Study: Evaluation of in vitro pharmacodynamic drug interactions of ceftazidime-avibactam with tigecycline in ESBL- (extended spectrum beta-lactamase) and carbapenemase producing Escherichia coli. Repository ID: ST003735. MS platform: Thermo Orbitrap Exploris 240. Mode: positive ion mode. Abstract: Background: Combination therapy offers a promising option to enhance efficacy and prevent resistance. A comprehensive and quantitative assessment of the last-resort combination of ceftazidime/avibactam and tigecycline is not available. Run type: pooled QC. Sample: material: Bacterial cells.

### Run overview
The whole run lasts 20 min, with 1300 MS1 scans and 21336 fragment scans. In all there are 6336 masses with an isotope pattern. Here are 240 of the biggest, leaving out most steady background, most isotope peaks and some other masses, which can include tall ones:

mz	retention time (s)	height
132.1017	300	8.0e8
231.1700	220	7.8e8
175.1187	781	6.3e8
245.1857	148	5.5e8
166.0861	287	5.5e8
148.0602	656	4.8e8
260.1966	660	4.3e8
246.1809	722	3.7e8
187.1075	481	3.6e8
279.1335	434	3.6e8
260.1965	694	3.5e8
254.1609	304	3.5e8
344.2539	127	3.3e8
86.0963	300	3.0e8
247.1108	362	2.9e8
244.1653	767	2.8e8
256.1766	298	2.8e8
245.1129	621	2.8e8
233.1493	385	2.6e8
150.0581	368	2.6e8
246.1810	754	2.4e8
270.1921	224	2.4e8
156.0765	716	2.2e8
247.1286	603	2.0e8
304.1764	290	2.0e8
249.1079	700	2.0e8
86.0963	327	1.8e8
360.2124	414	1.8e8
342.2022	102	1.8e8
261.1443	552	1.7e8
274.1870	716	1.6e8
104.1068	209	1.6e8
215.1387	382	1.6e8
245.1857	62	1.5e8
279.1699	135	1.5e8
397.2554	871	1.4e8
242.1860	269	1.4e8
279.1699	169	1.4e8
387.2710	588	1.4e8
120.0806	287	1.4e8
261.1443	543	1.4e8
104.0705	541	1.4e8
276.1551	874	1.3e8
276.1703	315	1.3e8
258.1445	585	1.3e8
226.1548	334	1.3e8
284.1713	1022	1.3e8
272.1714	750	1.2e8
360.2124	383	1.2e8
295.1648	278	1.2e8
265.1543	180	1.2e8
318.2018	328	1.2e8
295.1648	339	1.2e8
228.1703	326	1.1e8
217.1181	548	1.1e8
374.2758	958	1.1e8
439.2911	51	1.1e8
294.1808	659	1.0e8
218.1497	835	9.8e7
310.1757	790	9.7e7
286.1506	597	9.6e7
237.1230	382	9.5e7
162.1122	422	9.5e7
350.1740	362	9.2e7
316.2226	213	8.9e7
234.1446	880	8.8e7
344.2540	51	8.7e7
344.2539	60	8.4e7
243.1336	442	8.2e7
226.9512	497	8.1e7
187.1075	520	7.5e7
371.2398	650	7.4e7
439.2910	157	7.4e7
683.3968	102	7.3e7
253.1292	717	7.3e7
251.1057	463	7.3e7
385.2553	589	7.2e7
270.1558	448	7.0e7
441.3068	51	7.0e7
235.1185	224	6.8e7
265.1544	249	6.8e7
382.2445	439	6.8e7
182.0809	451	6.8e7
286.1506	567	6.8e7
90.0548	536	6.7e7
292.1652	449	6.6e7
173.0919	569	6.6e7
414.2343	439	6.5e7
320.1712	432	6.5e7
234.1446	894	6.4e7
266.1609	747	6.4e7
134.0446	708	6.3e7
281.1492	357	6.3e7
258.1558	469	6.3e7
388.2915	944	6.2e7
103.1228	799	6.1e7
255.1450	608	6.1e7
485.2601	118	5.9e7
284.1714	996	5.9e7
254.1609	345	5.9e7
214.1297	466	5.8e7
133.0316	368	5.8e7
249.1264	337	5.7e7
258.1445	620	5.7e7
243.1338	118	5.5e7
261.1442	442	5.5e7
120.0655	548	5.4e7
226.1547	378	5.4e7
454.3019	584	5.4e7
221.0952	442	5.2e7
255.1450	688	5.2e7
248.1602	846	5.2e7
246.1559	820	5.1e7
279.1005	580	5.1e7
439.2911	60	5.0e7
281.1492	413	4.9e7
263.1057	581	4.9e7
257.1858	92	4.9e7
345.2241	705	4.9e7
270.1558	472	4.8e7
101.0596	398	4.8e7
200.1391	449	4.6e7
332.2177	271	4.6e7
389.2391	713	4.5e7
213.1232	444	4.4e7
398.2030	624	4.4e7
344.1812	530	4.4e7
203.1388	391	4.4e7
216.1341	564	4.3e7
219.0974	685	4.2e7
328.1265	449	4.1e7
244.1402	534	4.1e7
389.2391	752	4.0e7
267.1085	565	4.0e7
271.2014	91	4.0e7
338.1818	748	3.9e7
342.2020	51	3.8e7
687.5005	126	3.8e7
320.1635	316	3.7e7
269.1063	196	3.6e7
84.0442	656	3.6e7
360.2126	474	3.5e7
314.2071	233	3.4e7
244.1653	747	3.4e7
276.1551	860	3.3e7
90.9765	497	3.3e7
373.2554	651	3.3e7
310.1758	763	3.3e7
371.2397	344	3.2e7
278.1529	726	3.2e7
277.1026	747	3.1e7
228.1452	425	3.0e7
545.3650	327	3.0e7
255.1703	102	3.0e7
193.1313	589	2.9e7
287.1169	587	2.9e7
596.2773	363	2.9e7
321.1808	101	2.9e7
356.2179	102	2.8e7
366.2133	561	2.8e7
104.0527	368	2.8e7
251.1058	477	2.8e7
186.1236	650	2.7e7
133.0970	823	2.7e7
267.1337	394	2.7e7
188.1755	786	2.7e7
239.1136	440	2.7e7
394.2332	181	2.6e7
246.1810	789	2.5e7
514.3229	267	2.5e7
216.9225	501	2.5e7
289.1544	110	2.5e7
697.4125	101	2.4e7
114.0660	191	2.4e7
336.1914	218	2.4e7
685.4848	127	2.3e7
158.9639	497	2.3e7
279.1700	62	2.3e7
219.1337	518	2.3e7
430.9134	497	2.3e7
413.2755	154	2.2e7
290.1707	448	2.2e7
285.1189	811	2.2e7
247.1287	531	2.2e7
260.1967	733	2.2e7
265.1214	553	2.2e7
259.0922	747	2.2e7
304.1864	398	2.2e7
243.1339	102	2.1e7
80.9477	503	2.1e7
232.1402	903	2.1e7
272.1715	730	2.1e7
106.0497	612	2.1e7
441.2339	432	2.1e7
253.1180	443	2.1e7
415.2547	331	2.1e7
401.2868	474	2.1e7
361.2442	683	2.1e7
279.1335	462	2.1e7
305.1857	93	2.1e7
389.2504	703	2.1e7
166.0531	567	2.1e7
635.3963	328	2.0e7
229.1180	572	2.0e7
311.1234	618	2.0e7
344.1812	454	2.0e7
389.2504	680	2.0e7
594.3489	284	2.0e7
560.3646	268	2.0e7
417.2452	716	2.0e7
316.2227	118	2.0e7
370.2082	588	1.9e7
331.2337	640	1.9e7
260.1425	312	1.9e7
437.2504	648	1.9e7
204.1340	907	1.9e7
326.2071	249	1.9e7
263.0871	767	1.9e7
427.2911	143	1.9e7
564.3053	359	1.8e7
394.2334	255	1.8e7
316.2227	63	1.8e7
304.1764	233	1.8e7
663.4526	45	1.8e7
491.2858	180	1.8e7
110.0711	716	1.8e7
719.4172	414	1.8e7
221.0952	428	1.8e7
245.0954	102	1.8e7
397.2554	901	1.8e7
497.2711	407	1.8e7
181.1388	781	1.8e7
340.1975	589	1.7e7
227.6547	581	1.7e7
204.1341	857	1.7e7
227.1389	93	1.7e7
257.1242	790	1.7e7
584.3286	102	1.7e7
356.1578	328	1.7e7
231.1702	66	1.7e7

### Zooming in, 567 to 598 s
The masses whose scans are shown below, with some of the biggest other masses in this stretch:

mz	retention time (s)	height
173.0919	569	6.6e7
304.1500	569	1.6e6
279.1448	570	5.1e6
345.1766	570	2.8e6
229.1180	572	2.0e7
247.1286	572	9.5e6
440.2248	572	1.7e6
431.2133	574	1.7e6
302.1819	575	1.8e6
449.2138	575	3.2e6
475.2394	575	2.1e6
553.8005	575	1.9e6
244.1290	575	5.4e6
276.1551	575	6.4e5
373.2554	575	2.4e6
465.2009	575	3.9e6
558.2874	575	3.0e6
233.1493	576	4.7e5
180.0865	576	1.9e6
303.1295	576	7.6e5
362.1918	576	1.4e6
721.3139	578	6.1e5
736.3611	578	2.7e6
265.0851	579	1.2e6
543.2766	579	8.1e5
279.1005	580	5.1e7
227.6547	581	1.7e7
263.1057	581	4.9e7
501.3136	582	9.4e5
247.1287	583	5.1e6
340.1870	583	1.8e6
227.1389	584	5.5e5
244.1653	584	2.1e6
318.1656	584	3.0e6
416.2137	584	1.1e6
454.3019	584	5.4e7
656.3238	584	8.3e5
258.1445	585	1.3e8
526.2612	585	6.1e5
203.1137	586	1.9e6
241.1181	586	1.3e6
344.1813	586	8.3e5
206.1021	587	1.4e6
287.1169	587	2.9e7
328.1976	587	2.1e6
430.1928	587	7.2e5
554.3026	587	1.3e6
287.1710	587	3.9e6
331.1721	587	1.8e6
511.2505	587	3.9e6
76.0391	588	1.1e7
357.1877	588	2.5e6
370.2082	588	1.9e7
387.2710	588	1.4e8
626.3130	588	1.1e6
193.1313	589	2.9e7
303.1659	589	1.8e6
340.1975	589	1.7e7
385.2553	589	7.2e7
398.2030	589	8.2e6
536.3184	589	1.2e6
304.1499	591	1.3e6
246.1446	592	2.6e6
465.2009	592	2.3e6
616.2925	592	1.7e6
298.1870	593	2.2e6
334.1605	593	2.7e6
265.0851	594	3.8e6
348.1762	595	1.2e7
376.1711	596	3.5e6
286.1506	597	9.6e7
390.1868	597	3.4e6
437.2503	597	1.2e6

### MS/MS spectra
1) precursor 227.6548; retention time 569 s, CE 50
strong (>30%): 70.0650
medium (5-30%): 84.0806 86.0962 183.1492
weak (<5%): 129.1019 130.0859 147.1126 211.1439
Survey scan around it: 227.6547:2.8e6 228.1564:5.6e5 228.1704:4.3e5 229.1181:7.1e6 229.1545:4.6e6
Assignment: No annotation.

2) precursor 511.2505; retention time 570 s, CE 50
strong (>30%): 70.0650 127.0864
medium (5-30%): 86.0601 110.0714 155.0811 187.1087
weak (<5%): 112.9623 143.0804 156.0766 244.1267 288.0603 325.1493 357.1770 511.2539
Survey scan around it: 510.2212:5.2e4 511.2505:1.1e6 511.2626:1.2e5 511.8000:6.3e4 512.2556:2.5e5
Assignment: Tentatively CC(NC(=O)C1CCCN1C(=O)CNC(=O)C1CC(O)CN1C(=O)C1CCCN1C(=O)CN)C(=O)O or a related isomer (C22H34N6O8, [M+H]+). (p = 0.53). Likely class: Polypeptides.
Annotated peaks: m/z 511.2539 precursor; m/z 155.0811 C7H11N2O2+; m/z 127.0864 C6H11N2O+; m/z 110.0714 C5H8N3+; m/z 86.0601 C4H8NO+; m/z 70.0650 C4H8N+

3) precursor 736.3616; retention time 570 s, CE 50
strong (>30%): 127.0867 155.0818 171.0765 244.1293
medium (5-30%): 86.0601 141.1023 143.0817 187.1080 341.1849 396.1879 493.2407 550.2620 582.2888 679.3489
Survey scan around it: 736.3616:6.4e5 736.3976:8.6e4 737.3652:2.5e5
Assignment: Likely formula C32H49N9O11 ([M+H]+, ion C32H50N9O11+). (p = 0.77).
Possible structures for C32H49N9O11 [M+H]+ (probability): 0.16 CC(NC(=O)C1CCCN1C(=O)CNC(=O)C(C)NC(=O)C1CCCN1C(=O)CNC(=O)C1CC(O)CN1C(=O)C1CCCN1C(=O)CN)C(=O)O (in silico); 0.84 none of these
Annotated peaks: m/z 550.2620 C24H36N7O8+; m/z 493.2407 C22H33N6O7+; m/z 341.1849 C20H25N2O3+; m/z 187.1080 C8H15N2O3+; m/z 171.0765 C7H11N2O3+; m/z 155.0818 C7H11N2O2+; m/z 143.0817 C6H11N2O2+; m/z 141.1023 C7H13N2O+; m/z 127.0867 C6H11N2O+; m/z 86.0601 C4H8NO+

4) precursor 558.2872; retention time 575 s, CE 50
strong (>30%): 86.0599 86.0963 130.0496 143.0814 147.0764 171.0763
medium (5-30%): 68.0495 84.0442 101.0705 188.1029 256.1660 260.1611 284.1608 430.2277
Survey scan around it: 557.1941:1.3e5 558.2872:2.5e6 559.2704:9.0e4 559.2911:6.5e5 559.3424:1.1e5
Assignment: Likely formula C23H39N7O9 ([M+H]+, ion C23H40N7O9+). (p = 0.99).
Annotated peaks: m/z 256.1660 C12H22N3O3+; m/z 188.1029 C7H14N3O3+; m/z 171.0763 C7H11N2O3+; m/z 147.0764 C5H11N2O3+; m/z 143.0814 C6H11N2O2+; m/z 130.0496 C5H8NO3+; m/z 101.0705 C4H9N2O+; m/z 86.0963 C5H12N+; m/z 86.0599 C4H8NO+; m/z 84.0442 C4H6NO+; m/z 68.0495 C4H6N+

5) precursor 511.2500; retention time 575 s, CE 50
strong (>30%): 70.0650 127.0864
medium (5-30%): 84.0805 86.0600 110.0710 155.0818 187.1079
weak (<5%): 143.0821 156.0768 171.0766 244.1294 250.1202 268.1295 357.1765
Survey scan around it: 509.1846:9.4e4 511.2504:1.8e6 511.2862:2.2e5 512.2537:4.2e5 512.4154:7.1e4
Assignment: Tentatively CC(NC(=O)C1CCCN1C(=O)CNC(=O)C1CC(O)CN1C(=O)C1CCCN1C(=O)CN)C(=O)O or a related isomer (C22H34N6O8, [M+H]+). (p = 0.53).
Annotated peaks: m/z 187.1079 C8H15N2O3+; m/z 155.0818 C7H11N2O2+; m/z 127.0864 C6H11N2O+; m/z 110.0710 C5H8N3+; m/z 86.0600 C4H8NO+; m/z 84.0805 C5H10N+; m/z 70.0650 C4H8N+

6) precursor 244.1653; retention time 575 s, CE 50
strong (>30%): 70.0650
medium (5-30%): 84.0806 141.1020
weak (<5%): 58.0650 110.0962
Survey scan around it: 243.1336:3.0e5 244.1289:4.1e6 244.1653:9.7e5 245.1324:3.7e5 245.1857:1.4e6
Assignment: The ion is C11H22N3O3+. (p = 1.00). Likely class: Carboxylic acids and derivatives. May be an in-source fragment.
Annotated peaks: m/z 141.1020 C7H13N2O+; m/z 84.0806 C5H10N+; m/z 70.0650 C4H8N+

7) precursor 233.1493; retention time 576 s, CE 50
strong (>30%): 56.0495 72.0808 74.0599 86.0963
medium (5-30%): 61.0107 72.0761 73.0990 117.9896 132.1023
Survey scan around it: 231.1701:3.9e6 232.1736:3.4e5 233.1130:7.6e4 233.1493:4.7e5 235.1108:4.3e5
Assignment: Likely formula C10H20N2O4 ([M+H]+, ion C10H21N2O4+). (p = 0.94).
Annotated peaks: m/z 132.1023 C6H14NO2+; m/z 86.0963 C5H12N+; m/z 74.0599 C3H8NO+; m/z 72.0808 C4H10N+; m/z 56.0495 C3H6N+

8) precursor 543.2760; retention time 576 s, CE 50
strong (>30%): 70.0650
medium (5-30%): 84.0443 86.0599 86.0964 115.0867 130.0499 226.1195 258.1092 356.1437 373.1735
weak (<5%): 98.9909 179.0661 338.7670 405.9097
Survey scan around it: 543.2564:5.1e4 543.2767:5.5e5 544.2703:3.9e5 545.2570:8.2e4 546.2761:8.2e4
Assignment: Likely formula C23H38N6O9 ([M+H]+, ion C23H39N6O9+). (p = 0.96).
Annotated peaks: m/z 226.1195 C12H18O4+•; m/z 179.0661 C5H11N2O5+; m/z 130.0499 C5H8NO3+; m/z 115.0867 C5H11N2O+; m/z 86.0964 C5H12N+; m/z 86.0599 C4H8NO+; m/z 84.0443 C4H6NO+; m/z 70.0650 C4H8N+

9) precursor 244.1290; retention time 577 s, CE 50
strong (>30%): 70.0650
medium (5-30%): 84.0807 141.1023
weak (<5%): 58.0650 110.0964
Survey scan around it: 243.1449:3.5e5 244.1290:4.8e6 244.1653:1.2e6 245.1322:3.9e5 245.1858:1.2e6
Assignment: Comes out with scan 3, which has this ion among its fragments, so it may be a piece broken off in the ion source. Without that clue: The ion is C10H18N3O4+. (p = 1.00).
Annotated peaks: m/z 141.1023 C7H13N2O+; m/z 110.0964 C7H12N+; m/z 84.0807 C5H10N+; m/z 70.0650 C4H8N+

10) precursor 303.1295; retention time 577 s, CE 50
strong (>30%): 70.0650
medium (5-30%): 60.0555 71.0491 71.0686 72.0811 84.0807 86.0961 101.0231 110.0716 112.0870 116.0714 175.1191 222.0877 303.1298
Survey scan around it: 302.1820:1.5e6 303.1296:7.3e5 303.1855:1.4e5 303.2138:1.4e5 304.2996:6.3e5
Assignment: Likely formula C11H18N4O6 ([M+H]+, ion C11H19N4O6+). (p = 0.96). Likely class: Carboxylic acids and derivatives.
Possible structures for C11H18N4O6 [M+H]+ (probability): 0.08 N=C(N)NCCCC(NC(=O)C(=O)CCC(=O)O)C(=O)O (in silico); 0.08 N=C(N)NCCCC(NC(=O)CCC(=O)C(=O)O)C(=O)O (in silico); 0.03 NC(N)=NCCCC(N)C(=O)OC(=O)CCC(=O)C(=O)O; 0.81 none of these
Annotated peaks: m/z 303.1298 precursor; m/z 222.0877 C10H12N3O3+; m/z 175.1191 C6H15N4O2+; m/z 116.0714 C5H10NO2+; m/z 112.0870 C5H10N3+; m/z 110.0716 C5H8N3+; m/z 101.0231 C4H5O3+; m/z 86.0961 C5H12N+; m/z 84.0807 C5H10N+; m/z 72.0811 C4H10N+; m/z 71.0491 C4H7O+; m/z 70.0650 C4H8N+

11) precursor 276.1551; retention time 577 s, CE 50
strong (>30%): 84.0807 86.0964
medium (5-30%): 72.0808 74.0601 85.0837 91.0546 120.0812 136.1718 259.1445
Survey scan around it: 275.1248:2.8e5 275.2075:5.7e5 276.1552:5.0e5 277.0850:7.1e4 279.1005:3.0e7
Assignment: Likely formula C11H21N3O5 ([M+H]+, ion C11H22N3O5+). A better scan would help confirm this. (p = 0.71).
Annotated peaks: m/z 120.0812 C8H10N+; m/z 91.0546 C7H7+; m/z 86.0964 C5H12N+; m/z 84.0807 C5H10N+; m/z 74.0601 C3H8NO+; m/z 72.0808 C4H10N+

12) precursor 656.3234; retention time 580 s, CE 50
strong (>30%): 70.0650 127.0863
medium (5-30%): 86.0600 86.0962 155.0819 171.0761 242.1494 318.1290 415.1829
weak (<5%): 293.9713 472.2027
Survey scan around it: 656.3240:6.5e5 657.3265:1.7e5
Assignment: Likely formula C28H45N7O11 ([M+H]+, ion C28H46N7O11+). (p = 0.90).
Annotated peaks: m/z 472.2027 C19H30N5O9+; m/z 415.1829 C17H27N4O8+; m/z 318.1290 C12H20N3O7+; m/z 242.1494 C11H20N3O3+; m/z 171.0761 C7H11N2O3+; m/z 155.0819 C7H11N2O2+; m/z 127.0863 C6H11N2O+; m/z 86.0962 C5H12N+; m/z 86.0600 C4H8NO+; m/z 70.0650 C4H8N+

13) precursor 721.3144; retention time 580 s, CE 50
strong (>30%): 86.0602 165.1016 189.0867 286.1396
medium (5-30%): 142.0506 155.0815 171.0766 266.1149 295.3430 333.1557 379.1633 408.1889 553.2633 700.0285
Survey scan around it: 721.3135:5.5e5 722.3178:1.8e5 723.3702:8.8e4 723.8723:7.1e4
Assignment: By mass alone: 171.0766 C7H11N2O3+, 165.1016 C9H13N2O+, 155.0815 C7H11N2O2+, 86.0602 C4H8NO+.

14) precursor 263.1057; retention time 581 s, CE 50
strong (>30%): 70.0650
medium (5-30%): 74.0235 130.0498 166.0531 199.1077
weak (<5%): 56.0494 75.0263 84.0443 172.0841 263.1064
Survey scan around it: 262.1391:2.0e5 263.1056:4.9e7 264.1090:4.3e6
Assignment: The ion is C10H19N2O4S+. (p = 1.00). Likely class: Carboxylic acids and derivatives.
Annotated peaks: m/z 263.1064 precursor; m/z 199.1077 C9H15N2O3+; m/z 166.0531 C5H12NO3S+; m/z 130.0498 C5H8NO3+; m/z 84.0443 C4H6NO+; m/z 74.0235 C2H4NO2+; m/z 70.0650 C4H8N+

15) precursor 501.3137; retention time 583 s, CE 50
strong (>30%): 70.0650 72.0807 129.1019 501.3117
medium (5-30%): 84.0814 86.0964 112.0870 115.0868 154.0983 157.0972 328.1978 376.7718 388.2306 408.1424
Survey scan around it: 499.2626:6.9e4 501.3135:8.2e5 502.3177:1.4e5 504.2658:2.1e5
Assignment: Likely formula C21H40N8O6 ([M+H]+, ion C21H41N8O6+). (p = 0.99). Likely class: Polypeptides.
Annotated peaks: m/z 501.3117 precursor; m/z 388.2306 C15H30N7O5+; m/z 328.1978 C14H26N5O4+; m/z 157.0972 C7H13N2O2+; m/z 129.1019 C6H13N2O+; m/z 115.0868 C5H11N2O+; m/z 112.0870 C5H10N3+; m/z 86.0964 C5H12N+; m/z 84.0814 C5H10N+; m/z 72.0807 C4H10N+; m/z 70.0650 C4H8N+

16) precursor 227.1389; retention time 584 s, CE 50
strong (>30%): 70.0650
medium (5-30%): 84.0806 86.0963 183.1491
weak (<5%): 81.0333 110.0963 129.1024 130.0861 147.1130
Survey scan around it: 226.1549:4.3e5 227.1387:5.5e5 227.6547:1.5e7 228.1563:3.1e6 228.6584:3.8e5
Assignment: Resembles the [M+H]+ spectrum of H-Pro-Val-OH (CC(C)C(NC(=O)C1CCCN1)C(=O)O, m/z 215.1390); the precursor differs by +C. That gives C11H18N2O3 ([M+H]+). Treat the relationship as a lead only.
Annotated peaks: m/z 147.1130 C6H15N2O2+; m/z 130.0861 C6H12NO2+; m/z 129.1024 C6H13N2O+; m/z 86.0963 C5H12N+; m/z 84.0806 C5H10N+; m/z 70.0650 C4H8N+

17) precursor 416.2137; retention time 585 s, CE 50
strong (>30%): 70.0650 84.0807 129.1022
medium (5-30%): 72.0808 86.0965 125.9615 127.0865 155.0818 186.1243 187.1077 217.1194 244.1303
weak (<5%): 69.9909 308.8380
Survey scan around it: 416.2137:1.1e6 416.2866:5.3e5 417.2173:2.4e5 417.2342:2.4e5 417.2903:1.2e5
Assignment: Likely formula C17H29N5O7 ([M+H]+, ion C17H30N5O7+). (p = 0.93).
Annotated peaks: m/z 187.1077 C8H15N2O3+; m/z 186.1243 C8H16N3O2+; m/z 155.0818 C7H11N2O2+; m/z 129.1022 C6H13N2O+; m/z 127.0865 C6H11N2O+; m/z 86.0965 C5H12N+; m/z 84.0807 C5H10N+; m/z 72.0808 C4H10N+; m/z 70.0650 C4H8N+

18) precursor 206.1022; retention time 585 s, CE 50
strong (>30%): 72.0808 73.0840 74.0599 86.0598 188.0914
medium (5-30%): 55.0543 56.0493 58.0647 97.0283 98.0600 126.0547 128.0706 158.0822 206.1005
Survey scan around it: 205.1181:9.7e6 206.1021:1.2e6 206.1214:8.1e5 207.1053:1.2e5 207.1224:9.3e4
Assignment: The ion is C8H16NO5+. (p = 0.99).
Annotated peaks: m/z 206.1005 precursor; m/z 188.0914 C8H14NO4+; m/z 128.0706 C6H10NO2+; m/z 126.0547 C6H8NO2+; m/z 98.0600 C5H8NO+; m/z 97.0283 C5H5O2+; m/z 86.0598 C4H8NO+; m/z 74.0599 C3H8NO+; m/z 72.0808 C4H10N+; m/z 58.0647 C3H8N+; m/z 56.0493 C3H6N+; m/z 55.0543 C4H7+

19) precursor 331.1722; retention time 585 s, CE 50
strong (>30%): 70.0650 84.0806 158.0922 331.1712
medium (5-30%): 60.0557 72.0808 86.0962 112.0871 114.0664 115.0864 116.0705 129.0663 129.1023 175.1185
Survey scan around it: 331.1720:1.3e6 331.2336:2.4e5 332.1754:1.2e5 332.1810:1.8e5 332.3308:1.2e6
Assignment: Likely formula C12H22N6O5 ([M+H]+, ion C12H23N6O5+). (p = 0.97). Likely class: Carboxylic acids and derivatives.
Annotated peaks: m/z 331.1712 precursor; m/z 175.1185 C6H15N4O2+; m/z 158.0922 C6H12N3O2+; m/z 129.1023 C6H13N2O+; m/z 129.0663 C5H9N2O2+; m/z 116.0705 C5H10NO2+; m/z 115.0864 C5H11N2O+; m/z 114.0664 C4H8N3O+; m/z 112.0871 C5H10N3+; m/z 86.0962 C5H12N+; m/z 84.0806 C5H10N+; m/z 72.0808 C4H10N+; m/z 70.0650 C4H8N+

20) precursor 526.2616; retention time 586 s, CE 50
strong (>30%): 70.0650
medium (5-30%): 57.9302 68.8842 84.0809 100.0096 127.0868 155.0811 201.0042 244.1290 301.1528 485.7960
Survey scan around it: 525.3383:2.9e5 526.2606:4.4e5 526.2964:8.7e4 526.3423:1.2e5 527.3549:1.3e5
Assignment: Best ion formula, uncertain: C22H36N7O8+. This spectrum alone may not be enough to confirm it. (p = 0.83).
Possible structures for C22H35N7O8 [M+H]+ (probability): 0.10 CCC(C)C(NC(=O)CNC(=O)C(N)CCC(=O)O)C(=O)NC(Cc1cnc[nH]1)C(=O)NC(C)C(=O)O (in silico); 0.06 CC(C)CC(NC(=O)CNC(=O)C(N)CCC(=O)O)C(=O)NC(Cc1cnc[nH]1)C(=O)NC(C)C(=O)O; 0.84 none of these
Annotated peaks: m/z 301.1528 C15H19N5O2+•; m/z 244.1290 C10H18N3O4+; m/z 155.0811 C7H11N2O2+; m/z 127.0868 C6H11N2O+; m/z 84.0809 C5H10N+; m/z 70.0650 C4H8N+

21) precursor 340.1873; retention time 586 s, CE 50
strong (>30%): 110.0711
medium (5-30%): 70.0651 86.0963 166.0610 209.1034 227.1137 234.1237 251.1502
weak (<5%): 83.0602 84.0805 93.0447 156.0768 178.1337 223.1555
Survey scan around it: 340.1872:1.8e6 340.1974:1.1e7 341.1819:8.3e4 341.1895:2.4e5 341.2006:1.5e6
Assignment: By mass alone: 110.0711 C5H8N3+, 86.0963 C5H12N+, 70.0651 C4H8N+. The spectrum may be mixed.

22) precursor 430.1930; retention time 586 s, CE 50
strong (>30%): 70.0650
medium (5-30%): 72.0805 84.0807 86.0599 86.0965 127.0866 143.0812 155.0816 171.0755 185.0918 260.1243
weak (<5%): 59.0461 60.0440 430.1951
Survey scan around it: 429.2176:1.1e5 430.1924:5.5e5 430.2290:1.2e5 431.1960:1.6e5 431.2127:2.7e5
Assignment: Likely formula C17H27N5O8 ([M+H]+, ion C17H28N5O8+). (p = 0.96). Likely class: Polypeptides.
Annotated peaks: m/z 430.1951 precursor; m/z 260.1243 C10H18N3O5+; m/z 185.0918 C8H13N2O3+; m/z 171.0755 C7H11N2O3+; m/z 155.0816 C7H11N2O2+; m/z 143.0812 C6H11N2O2+; m/z 127.0866 C6H11N2O+; m/z 86.0965 C5H12N+; m/z 86.0599 C4H8NO+; m/z 84.0807 C5H10N+; m/z 72.0805 C4H10N+; m/z 70.0650 C4H8N+; m/z 60.0440 C2H6NO+

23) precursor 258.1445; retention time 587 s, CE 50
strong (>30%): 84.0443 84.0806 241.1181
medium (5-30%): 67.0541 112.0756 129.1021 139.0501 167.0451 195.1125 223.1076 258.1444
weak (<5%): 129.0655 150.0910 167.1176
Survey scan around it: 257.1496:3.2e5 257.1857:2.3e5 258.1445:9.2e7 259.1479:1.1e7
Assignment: The ion is C11H20N3O4+. (p = 0.99). Likely class: Carboxylic acids and derivatives.
Annotated peaks: m/z 258.1444 precursor; m/z 241.1181 C11H17N2O4+; m/z 223.1076 C11H15N2O3+; m/z 195.1125 C10H15N2O2+; m/z 139.0501 C6H7N2O2+; m/z 129.1021 C6H13N2O+; m/z 129.0655 C5H9N2O2+; m/z 112.0756 C6H10NO+; m/z 84.0806 C5H10N+; m/z 84.0443 C4H6NO+; m/z 67.0541 C5H7+

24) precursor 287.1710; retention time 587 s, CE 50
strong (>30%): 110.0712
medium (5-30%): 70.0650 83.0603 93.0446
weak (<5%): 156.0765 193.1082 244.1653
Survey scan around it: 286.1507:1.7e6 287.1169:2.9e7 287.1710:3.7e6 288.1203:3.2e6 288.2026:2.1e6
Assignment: The ion is C12H23N4O4+. (p = 0.96). Likely class: Carboxylic acids and derivatives.
Annotated peaks: m/z 110.0712 C5H8N3+; m/z 93.0446 C5H5N2+; m/z 83.0603 C4H7N2+; m/z 70.0650 C4H8N+

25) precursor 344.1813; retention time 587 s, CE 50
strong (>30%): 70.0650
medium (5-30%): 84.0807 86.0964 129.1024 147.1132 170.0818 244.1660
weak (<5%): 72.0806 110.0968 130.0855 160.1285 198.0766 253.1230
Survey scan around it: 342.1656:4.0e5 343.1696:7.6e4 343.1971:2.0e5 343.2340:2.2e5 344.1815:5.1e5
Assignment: Tentatively Pro-Val-Glu, CC(C)C(NC(=O)C1CCCN1)C(=O)NC(CCC(=O)O)C(=O)O or a related isomer (C15H25N3O6, [M+H]+). (p = 0.67).
Annotated peaks: m/z 244.1660 C11H22N3O3+; m/z 170.0818 C8H12NO3+; m/z 147.1132 C6H15N2O2+; m/z 129.1024 C6H13N2O+; m/z 86.0964 C5H12N+; m/z 84.0807 C5H10N+; m/z 72.0806 C4H10N+; m/z 70.0650 C4H8N+

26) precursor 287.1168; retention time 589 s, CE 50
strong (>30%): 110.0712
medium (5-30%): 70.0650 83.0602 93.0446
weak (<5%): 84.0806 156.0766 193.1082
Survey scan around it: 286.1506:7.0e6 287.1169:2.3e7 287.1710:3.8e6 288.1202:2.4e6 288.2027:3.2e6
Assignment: Likely formula C11H18N4O3S ([M+H]+, ion C11H19N4O3S+). (p = 1.00). Likely class: Carboxylic acids and derivatives.
Annotated peaks: m/z 110.0712 C5H8N3+; m/z 93.0446 C5H5N2+; m/z 83.0602 C4H7N2+; m/z 70.0650 C4H8N+

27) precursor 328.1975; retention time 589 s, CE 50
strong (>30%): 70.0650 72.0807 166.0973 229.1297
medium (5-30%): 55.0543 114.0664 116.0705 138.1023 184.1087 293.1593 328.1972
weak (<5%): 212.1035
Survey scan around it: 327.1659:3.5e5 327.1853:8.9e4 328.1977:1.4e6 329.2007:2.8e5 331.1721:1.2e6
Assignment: Likely formula C14H25N5O4 ([M+H]+, ion C14H26N5O4+). (p = 0.92).
Possible structures for C14H25N5O4 [M+H]+ (probability): 0.10 CC1NC(=NCCCC(NC(=O)C(N)C(C)C)C(=O)O)NC1=O (in silico); 0.90 none of these
Annotated peaks: m/z 328.1972 precursor; m/z 229.1297 C9H17N4O3+; m/z 212.1035 C9H14N3O3+; m/z 184.1087 C8H14N3O2+; m/z 166.0973 C8H12N3O+; m/z 138.1023 C7H12N3+; m/z 116.0705 C5H10NO2+; m/z 114.0664 C4H8N3O+; m/z 72.0807 C4H10N+; m/z 70.0650 C4H8N+; m/z 55.0543 C4H7+

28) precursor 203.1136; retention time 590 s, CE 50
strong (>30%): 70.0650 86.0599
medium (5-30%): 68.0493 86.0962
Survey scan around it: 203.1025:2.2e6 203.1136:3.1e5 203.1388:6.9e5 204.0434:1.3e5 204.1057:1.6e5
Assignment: The ion is C7H15N4O3+. (p = 1.00). Likely class: Carboxylic acids and derivatives.
Annotated peaks: m/z 86.0962 C5H12N+; m/z 86.0599 C4H8NO+; m/z 70.0650 C4H8N+; m/z 68.0493 C4H6N+

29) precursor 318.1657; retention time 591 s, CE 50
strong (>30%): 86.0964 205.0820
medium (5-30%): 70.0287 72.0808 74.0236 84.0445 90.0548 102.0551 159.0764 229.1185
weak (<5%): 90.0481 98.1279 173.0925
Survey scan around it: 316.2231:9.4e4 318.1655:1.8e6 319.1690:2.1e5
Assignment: Likely formula C13H23N3O6 ([M+H]+, ion C13H24N3O6+). (p = 0.98).
Possible structures for C13H23N3O6 [M+H]+ (probability): 0.13 Leu-Asp-Ala, CC(C)CC(N)C(=O)NC(CC(=O)O)C(=O)NC(C)C(=O)O; 0.08 Ile-Asp-Ala, CCC(C)C(N)C(=O)NC(CC(=O)O)C(=O)NC(C)C(=O)O; 0.79 none of these
Annotated peaks: m/z 229.1185 C10H17N2O4+; m/z 205.0820 C7H13N2O5+; m/z 173.0925 C7H13N2O3+; m/z 159.0764 C6H11N2O3+; m/z 102.0551 C4H8NO2+; m/z 90.0548 C3H8NO2+; m/z 86.0964 C5H12N+; m/z 84.0445 C4H6NO+; m/z 74.0236 C2H4NO2+; m/z 72.0808 C4H10N+; m/z 70.0287 C3H4NO+

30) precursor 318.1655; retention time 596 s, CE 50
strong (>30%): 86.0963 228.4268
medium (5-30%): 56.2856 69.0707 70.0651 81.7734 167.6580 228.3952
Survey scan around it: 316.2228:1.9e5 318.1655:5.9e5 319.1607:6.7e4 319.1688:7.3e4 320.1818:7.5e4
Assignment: Best ion formula, uncertain: C13H24N3O6+. Some main peaks are unassigned, so the spectrum may be mixed.

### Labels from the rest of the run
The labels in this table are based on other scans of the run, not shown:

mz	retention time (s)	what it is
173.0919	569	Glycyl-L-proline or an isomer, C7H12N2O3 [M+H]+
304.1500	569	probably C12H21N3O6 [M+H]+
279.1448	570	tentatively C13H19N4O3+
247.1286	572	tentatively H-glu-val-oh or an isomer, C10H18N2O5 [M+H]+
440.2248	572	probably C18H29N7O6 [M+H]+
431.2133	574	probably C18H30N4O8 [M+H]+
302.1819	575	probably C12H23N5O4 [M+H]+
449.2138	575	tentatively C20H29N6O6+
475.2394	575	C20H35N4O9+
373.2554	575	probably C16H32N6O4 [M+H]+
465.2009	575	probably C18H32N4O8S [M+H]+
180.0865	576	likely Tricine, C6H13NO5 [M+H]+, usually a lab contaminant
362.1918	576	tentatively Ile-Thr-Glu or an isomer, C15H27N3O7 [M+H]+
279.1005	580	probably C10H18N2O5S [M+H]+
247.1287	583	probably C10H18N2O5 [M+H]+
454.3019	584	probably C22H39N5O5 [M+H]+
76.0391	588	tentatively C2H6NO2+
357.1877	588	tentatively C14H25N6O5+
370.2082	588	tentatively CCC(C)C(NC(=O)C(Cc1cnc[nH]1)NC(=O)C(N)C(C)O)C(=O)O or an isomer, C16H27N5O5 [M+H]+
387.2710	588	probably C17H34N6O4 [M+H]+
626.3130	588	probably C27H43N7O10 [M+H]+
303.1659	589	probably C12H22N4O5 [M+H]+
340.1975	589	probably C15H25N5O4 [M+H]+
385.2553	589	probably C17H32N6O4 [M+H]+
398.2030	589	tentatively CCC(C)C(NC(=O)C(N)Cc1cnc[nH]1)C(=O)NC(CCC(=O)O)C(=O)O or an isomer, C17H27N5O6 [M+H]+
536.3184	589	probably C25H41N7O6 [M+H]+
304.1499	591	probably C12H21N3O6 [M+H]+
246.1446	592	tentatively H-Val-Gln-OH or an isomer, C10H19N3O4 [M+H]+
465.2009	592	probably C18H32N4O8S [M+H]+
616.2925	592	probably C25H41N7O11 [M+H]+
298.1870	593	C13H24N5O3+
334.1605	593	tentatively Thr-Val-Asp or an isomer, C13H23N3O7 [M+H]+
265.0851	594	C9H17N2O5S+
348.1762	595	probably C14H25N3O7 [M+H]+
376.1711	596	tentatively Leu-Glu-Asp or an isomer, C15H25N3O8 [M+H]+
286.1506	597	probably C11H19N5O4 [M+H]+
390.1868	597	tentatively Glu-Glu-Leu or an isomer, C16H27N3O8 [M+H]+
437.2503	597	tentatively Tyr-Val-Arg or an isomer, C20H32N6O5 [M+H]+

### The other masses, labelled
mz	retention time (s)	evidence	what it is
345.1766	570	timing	probably [2M+H]+ of the molecule that gives 173.0919 (Glycyl-L-proline or an isomer)
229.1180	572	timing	probably [M+H-H2O]+ of the molecule that gives 247.1286 (tentatively H-glu-val-oh or an isomer)
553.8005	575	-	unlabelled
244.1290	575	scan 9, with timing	C10H18N3O4+, probably an in-source fragment of the molecule that gives 736.3611 (C32H49N9O11)
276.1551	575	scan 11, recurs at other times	probably C11H21N3O5 [M+H]+ (perhaps background, or a peak's tail)
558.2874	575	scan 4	probably C23H39N7O9 [M+H]+
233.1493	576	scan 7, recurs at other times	probably C10H20N2O4 [M+H]+ (perhaps background, or a peak's tail)
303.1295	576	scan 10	probably C11H18N4O6 [M+H]+
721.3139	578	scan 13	unlabelled
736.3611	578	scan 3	probably C32H49N9O11 [M+H]+
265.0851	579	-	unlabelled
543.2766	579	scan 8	probably C23H38N6O9 [M+H]+
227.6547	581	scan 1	unlabelled
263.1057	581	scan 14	C10H19N2O4S+
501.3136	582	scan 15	probably C21H40N8O6 [M+H]+
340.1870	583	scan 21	unlabelled
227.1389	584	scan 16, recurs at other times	probably C11H18N2O3 [M+H]+ (perhaps background, or a peak's tail)
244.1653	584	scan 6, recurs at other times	C11H22N3O3+ (perhaps background, or a peak's tail)
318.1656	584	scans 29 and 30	probably C13H23N3O6 [M+H]+
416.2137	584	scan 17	probably C17H29N5O7 [M+H]+
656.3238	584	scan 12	probably C28H45N7O11 [M+H]+
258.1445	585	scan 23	C11H20N3O4+
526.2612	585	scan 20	tentatively C22H36N7O8+
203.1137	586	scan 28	C7H15N4O3+
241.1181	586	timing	probably an in-source fragment of the molecule that gives 258.1445 (C11H20N3O4+)
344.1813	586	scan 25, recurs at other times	tentatively Pro-Val-Glu or an isomer, C15H25N3O6 [M+H]+ (perhaps background, or a peak's tail)
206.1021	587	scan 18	C8H16NO5+
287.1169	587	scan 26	probably C11H18N4O3S [M+H]+
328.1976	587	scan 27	probably C14H25N5O4 [M+H]+
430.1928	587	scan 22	probably C17H27N5O8 [M+H]+
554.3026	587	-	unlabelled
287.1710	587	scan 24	C12H23N4O4+
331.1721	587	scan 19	probably C12H22N6O5 [M+H]+
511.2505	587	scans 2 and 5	tentatively CC(NC(=O)C1CCCN1C(=O)CNC(=O)C1CC(O)CN1C(=O)C1CCCN1C(=O)CN)C(=O)O or an isomer, C22H34N6O8 [M+H]+
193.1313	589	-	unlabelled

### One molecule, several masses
- At 569 s, 2 masses probably come from one molecule, Glycyl-L-proline or an isomer (C7H12N2O3): 173.0919 [M+H]+ and 345.1766 [2M+H]+.
- At 572 s, 2 masses probably come from one molecule, tentatively H-glu-val-oh or an isomer (C10H18N2O5): 247.1286 [M+H]+ and 229.1180 [M+H-H2O]+.
- At 578 s, 2 masses probably come from one molecule, C32H49N9O11: 736.3611 [M+H]+ and 244.1290 fragment.